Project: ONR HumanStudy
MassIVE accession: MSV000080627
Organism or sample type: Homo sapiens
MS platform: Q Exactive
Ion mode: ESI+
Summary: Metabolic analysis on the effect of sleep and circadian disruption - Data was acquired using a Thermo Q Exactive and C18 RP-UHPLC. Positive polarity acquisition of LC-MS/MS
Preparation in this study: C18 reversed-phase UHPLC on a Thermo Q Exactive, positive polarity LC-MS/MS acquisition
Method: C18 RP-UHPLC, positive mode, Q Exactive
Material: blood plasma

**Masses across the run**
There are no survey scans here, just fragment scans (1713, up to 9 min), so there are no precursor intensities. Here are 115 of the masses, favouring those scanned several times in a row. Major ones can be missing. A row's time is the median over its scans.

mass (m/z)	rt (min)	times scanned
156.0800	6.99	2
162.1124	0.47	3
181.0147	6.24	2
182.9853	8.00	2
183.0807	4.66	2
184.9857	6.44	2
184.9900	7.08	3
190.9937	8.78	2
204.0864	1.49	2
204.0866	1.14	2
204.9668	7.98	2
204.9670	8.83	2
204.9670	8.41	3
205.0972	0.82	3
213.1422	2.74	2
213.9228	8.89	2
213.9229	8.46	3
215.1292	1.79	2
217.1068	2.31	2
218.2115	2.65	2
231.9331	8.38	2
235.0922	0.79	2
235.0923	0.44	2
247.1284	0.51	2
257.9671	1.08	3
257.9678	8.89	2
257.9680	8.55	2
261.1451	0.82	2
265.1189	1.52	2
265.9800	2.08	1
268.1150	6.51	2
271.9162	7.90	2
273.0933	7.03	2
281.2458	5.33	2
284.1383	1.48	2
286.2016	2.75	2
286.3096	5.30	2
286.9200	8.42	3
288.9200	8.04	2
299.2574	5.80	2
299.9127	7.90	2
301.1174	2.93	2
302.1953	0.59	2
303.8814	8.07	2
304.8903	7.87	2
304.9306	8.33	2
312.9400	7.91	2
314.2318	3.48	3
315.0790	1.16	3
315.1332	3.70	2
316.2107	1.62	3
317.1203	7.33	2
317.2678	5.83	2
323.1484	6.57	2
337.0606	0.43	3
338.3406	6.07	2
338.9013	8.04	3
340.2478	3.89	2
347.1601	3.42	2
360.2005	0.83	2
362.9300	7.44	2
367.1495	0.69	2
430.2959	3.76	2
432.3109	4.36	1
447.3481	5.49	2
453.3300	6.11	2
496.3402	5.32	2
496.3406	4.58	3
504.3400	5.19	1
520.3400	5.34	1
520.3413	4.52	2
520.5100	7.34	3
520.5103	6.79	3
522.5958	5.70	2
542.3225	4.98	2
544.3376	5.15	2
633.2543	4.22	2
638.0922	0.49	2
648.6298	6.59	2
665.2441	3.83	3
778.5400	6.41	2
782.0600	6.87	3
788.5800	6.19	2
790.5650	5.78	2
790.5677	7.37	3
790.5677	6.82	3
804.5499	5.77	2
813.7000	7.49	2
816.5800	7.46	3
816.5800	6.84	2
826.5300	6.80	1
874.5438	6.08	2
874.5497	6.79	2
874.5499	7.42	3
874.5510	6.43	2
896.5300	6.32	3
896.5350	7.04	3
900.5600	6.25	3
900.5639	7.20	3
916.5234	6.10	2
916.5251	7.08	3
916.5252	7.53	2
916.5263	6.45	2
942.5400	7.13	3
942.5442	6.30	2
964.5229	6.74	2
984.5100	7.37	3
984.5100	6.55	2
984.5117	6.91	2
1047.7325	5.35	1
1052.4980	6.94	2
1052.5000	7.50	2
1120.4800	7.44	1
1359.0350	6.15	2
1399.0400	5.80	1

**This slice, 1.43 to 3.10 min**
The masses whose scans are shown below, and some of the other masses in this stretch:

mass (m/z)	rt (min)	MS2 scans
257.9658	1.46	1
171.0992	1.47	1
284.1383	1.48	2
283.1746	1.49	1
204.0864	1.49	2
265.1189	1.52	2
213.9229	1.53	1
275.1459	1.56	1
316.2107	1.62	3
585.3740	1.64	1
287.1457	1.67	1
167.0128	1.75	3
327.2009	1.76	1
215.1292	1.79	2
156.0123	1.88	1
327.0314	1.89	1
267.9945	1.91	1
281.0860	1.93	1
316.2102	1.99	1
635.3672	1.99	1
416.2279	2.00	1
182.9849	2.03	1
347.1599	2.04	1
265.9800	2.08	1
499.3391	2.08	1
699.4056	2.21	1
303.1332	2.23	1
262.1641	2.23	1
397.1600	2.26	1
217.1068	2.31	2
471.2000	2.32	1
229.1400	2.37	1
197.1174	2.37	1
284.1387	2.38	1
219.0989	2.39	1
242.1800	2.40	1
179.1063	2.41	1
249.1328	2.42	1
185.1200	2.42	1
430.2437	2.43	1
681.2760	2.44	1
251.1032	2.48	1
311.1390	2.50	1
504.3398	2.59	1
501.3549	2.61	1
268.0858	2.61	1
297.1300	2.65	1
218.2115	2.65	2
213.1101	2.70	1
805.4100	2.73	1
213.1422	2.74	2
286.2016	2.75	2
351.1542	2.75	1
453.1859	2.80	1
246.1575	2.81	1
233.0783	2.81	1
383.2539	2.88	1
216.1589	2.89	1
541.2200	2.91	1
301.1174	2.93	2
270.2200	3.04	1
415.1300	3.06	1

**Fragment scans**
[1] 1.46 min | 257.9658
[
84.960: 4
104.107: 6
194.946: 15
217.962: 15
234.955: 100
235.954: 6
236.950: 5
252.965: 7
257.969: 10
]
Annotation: Reads as inorganic or metal-containing ion. Estimated probability 0.80.

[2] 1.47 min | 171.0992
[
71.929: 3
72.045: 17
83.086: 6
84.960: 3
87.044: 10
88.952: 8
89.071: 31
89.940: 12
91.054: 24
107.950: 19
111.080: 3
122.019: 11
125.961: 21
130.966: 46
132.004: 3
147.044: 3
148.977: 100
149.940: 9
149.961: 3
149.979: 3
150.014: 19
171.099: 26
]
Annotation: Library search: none. No formula scored well.

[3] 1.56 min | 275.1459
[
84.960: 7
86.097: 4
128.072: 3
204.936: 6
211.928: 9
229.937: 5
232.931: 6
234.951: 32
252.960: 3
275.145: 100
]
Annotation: Reads as inorganic or metal-containing ion. Estimated probability 0.80.

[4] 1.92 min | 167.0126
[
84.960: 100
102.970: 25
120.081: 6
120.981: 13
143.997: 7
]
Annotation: Reads as inorganic or metal-containing ion. Estimated probability 0.80.

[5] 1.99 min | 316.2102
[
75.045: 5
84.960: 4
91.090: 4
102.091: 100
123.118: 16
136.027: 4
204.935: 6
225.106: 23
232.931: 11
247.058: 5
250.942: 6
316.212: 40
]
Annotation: Likely formula C16H29NO5 ([M+H]+, ion C16H30NO5+). A better scan would help confirm this. Estimated probability 0.83.
Peaks:
- 316.212 = C16H30NO5+ (precursor)
- 123.118 = C9H15+
- 102.091 = C5H12NO+
- 75.045 = C3H7O2+

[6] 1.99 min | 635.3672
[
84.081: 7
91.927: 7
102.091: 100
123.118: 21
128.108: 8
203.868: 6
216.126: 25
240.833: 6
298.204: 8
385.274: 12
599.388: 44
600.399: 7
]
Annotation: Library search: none. No formula scored well. Neutral losses: HCl to 599.388. By mass alone: 84.081 C5H10N+.

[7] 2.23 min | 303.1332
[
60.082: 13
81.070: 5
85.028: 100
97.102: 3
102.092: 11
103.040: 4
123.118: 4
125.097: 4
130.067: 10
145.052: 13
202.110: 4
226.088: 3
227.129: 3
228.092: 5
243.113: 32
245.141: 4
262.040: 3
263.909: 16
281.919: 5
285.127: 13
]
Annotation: Best ion formula, uncertain: C19H20NaO2+. Possibly formed in the source.

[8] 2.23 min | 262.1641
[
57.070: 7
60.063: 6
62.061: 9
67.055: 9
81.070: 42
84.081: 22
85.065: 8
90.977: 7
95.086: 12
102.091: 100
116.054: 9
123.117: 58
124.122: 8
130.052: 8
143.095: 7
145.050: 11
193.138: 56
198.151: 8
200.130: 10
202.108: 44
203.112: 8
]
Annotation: Best ion formula, uncertain: C12H24NO5+. Estimated probability 0.65.
Peaks:
- 202.108 = C9H16NO4+
- 145.050 = C6H9O4+
- 123.117 = C9H15+
- 102.091 = C5H12NO+
- 95.086 = C7H11+
- 85.065 = C5H9O+
- 84.081 = C5H10N+
- 81.070 = C6H9+
- 67.055 = C5H7+
- 62.061 = C2H8NO+
- 57.070 = C4H9+

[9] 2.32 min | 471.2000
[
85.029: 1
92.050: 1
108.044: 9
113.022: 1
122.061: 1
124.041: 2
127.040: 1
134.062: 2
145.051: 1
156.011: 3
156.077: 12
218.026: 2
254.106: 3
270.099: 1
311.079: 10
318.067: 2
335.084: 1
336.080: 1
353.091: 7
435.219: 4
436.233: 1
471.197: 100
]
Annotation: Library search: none. No formula scored well. By mass alone: 92.050 C6H6N+, 85.029 C4H5O2+.

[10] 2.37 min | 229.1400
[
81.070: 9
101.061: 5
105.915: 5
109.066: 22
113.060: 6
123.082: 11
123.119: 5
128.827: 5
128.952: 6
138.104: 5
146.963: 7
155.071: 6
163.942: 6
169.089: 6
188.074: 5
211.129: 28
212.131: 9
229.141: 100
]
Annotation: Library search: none. No formula scored well. Neutral losses: H2O to 211.129.

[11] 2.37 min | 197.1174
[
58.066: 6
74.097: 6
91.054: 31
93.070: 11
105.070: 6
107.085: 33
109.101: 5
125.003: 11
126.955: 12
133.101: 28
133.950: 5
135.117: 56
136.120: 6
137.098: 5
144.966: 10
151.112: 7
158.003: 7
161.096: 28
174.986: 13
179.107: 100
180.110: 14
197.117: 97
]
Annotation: [M+H]+ of C11H16O3. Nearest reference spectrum Loliolide, CC1(C)CC(O)CC2(C)OC(=O)C=C12; the fit is partial, so an isomer is as likely. Class: Benzofurans.
Peaks:
- 197.117 = C11H17O3+ (precursor)
- 179.107 = C11H15O2+
- 161.096 = C11H13O+
- 151.112 = C10H15O+
- 135.117 = C10H15+
- 133.101 = C10H13+
- 109.101 = C8H13+
- 107.085 = C8H11+
- 105.070 = C8H9+
- 93.070 = C7H9+
- 91.054 = C7H7+

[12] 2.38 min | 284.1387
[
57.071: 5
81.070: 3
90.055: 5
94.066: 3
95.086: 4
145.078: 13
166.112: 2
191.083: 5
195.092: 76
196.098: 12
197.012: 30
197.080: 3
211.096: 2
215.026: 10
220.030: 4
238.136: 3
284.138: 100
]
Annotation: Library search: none. No formula scored well. By mass alone: 95.086 C7H11+, 90.055 C3H8NO2+, 57.071 C4H9+.

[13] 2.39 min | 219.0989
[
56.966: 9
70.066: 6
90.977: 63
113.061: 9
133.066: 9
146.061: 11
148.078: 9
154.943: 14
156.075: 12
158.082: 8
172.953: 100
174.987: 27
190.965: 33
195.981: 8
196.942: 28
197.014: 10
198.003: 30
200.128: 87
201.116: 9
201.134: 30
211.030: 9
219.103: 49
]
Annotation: Appears at about the same time as scan 11, and the two masses fit one molecule, C11H16O3, as [M+H]+ there and [M+Na]+ here. The ion is then C11H16NaO3+.

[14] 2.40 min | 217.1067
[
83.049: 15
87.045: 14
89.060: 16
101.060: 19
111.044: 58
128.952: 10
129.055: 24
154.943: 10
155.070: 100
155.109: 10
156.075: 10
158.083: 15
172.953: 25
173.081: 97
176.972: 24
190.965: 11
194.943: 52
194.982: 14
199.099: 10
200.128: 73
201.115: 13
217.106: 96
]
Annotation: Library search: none. No formula scored well. By mass alone: 89.060 C4H9O2+, 87.045 C4H7O2+.

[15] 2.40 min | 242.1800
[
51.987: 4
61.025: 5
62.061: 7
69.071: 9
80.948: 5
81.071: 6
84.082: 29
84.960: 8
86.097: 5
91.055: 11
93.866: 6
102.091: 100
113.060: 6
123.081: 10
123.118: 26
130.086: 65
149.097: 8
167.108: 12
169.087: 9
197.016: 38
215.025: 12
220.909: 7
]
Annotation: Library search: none. No formula scored well.

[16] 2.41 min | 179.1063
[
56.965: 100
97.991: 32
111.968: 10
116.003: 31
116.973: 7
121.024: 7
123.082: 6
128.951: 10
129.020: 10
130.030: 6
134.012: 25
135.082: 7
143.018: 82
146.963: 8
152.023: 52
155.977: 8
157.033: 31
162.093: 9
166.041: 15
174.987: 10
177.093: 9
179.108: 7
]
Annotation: Best ion formula, uncertain: C11H15O2+. Much of the strong signal is not assigned to this ion.

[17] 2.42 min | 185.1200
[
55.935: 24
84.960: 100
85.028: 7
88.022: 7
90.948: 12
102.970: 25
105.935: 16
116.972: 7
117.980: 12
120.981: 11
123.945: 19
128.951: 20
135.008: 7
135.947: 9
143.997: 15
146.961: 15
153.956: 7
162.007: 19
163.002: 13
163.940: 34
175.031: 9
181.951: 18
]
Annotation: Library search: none. No formula scored well.

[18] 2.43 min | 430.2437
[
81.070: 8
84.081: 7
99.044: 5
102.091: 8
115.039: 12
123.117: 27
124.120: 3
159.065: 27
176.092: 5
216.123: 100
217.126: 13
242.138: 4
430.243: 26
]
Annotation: Likely COC(=O)CCC(=O)OCCN1C(C)(C)CC(OC(=O)CCC(=O)OC)CC1(C)C (C21H35NO8, [M+H]+). Estimated probability 0.78. Class: Carboxylic acids and derivatives.
Peaks:
- 430.243 = C21H36NO8+ (precursor)
- 216.123 = C10H18NO4+
- 176.092 = C7H14NO4+
- 159.065 = C7H11O4+ (piece *CCOC(=O)CCC(=O)OC)
- 123.117 = C9H15+
- 115.039 = C5H7O3+ (piece *C(=O)CCC(=O)OC)
- 102.091 = C5H12NO+
- 99.044 = C5H7O2+
- 84.081 = C5H10N+ tetrahydropyridinium (piperidine type)
- 81.070 = C6H9+
Structure candidates for C21H35NO8 [M+H]+, most likely first:
- 0.78 COC(=O)CCC(=O)OCCN1C(C)(C)CC(OC(=O)CCC(=O)OC)CC1(C)C
- 0.22 none of these

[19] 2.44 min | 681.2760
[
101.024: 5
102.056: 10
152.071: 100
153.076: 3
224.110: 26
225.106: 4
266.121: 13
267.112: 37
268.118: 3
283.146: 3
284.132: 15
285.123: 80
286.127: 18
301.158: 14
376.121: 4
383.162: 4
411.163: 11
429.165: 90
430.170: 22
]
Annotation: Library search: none. No formula scored well. By mass alone: 102.056 C4H8NO2+, 101.024 C4H5O3+.

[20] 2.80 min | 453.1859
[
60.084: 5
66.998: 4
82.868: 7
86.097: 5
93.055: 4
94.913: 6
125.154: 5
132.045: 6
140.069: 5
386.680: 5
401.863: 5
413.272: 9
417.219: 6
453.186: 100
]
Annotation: Best ion formula, uncertain: C21H29N2O9+. Another ion of the same compound would help confirm this.

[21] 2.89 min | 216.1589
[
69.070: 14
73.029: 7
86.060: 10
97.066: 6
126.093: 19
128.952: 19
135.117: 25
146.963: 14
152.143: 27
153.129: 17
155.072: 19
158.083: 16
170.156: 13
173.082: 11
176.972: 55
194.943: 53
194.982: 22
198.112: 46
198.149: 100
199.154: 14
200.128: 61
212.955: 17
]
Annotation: Likely formula C11H21NO3 ([M+H]+, ion C11H22NO3+).

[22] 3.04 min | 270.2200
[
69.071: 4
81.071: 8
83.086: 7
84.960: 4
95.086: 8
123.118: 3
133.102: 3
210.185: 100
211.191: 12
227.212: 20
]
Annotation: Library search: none. No formula scored well. By mass alone: 95.086 C7H11+, 83.086 C6H11+, 81.071 C6H9+.

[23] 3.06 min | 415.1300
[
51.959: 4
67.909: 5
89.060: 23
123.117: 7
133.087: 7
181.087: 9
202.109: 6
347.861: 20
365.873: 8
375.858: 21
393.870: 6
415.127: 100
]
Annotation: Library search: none. No formula scored well. By mass alone: 123.117 C9H15+, 89.060 C4H9O2+.

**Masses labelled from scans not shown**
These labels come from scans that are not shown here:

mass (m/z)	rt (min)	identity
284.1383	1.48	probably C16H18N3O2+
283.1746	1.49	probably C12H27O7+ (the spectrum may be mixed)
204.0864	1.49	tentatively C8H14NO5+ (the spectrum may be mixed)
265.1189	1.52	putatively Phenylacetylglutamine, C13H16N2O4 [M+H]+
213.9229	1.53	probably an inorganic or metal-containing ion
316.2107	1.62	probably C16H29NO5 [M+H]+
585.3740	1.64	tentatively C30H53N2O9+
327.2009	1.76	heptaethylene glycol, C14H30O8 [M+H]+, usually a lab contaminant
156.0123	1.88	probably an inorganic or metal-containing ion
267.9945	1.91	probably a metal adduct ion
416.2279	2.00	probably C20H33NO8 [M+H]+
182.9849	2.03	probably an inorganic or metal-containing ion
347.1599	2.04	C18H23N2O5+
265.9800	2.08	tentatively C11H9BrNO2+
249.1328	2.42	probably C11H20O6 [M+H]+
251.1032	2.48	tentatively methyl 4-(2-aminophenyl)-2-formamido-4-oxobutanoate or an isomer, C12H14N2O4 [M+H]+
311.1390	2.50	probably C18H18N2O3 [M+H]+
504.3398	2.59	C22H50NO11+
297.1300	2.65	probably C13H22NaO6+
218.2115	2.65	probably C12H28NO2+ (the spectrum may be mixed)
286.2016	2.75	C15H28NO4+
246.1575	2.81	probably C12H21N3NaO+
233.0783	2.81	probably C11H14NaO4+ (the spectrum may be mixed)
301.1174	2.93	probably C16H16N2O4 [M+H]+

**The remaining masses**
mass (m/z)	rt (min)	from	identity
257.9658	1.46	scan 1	probably an inorganic or metal-containing ion
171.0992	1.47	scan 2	unknown
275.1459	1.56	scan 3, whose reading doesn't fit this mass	unknown
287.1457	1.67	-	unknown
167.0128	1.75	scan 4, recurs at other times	probably an inorganic or metal-containing ion (perhaps background, or a peak's tail)
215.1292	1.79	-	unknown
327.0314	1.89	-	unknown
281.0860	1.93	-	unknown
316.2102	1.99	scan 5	probably C16H29NO5 [M+H]+
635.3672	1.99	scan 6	unknown
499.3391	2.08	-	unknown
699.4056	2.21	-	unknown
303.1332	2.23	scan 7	tentatively C19H20NaO2+
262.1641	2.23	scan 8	tentatively C12H24NO5+
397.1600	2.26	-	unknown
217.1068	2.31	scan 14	unknown
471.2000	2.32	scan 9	unknown
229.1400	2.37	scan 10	unknown
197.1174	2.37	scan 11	tentatively Loliolide or an isomer, C11H16O3 [M+H]+
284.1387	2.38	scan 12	unknown
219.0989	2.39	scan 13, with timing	probably [M+Na]+ of the molecule that gives 197.1174 (tentatively Loliolide or an isomer)
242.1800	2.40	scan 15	unknown
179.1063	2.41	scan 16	tentatively C11H15O2+ (the spectrum may be mixed)
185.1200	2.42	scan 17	unknown
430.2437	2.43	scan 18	likely COC(=O)CCC(=O)OCCN1C(C)(C)CC(OC(=O)CCC(=O)OC)CC1(C)C, C21H35NO8 [M+H]+, usually a lab contaminant
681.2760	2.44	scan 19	unknown
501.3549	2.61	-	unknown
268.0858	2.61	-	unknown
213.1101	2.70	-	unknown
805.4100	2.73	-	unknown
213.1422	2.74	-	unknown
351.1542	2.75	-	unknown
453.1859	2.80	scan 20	tentatively C21H29N2O9+
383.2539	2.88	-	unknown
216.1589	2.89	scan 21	probably C11H21NO3 [M+H]+
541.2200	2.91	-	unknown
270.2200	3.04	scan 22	unknown
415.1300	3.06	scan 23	unknown

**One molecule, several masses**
- At 2.37 min, 2 masses probably come from one molecule, tentatively Loliolide or an isomer (C11H16O3): 197.1174 [M+H]+ and 219.0989 [M+Na]+.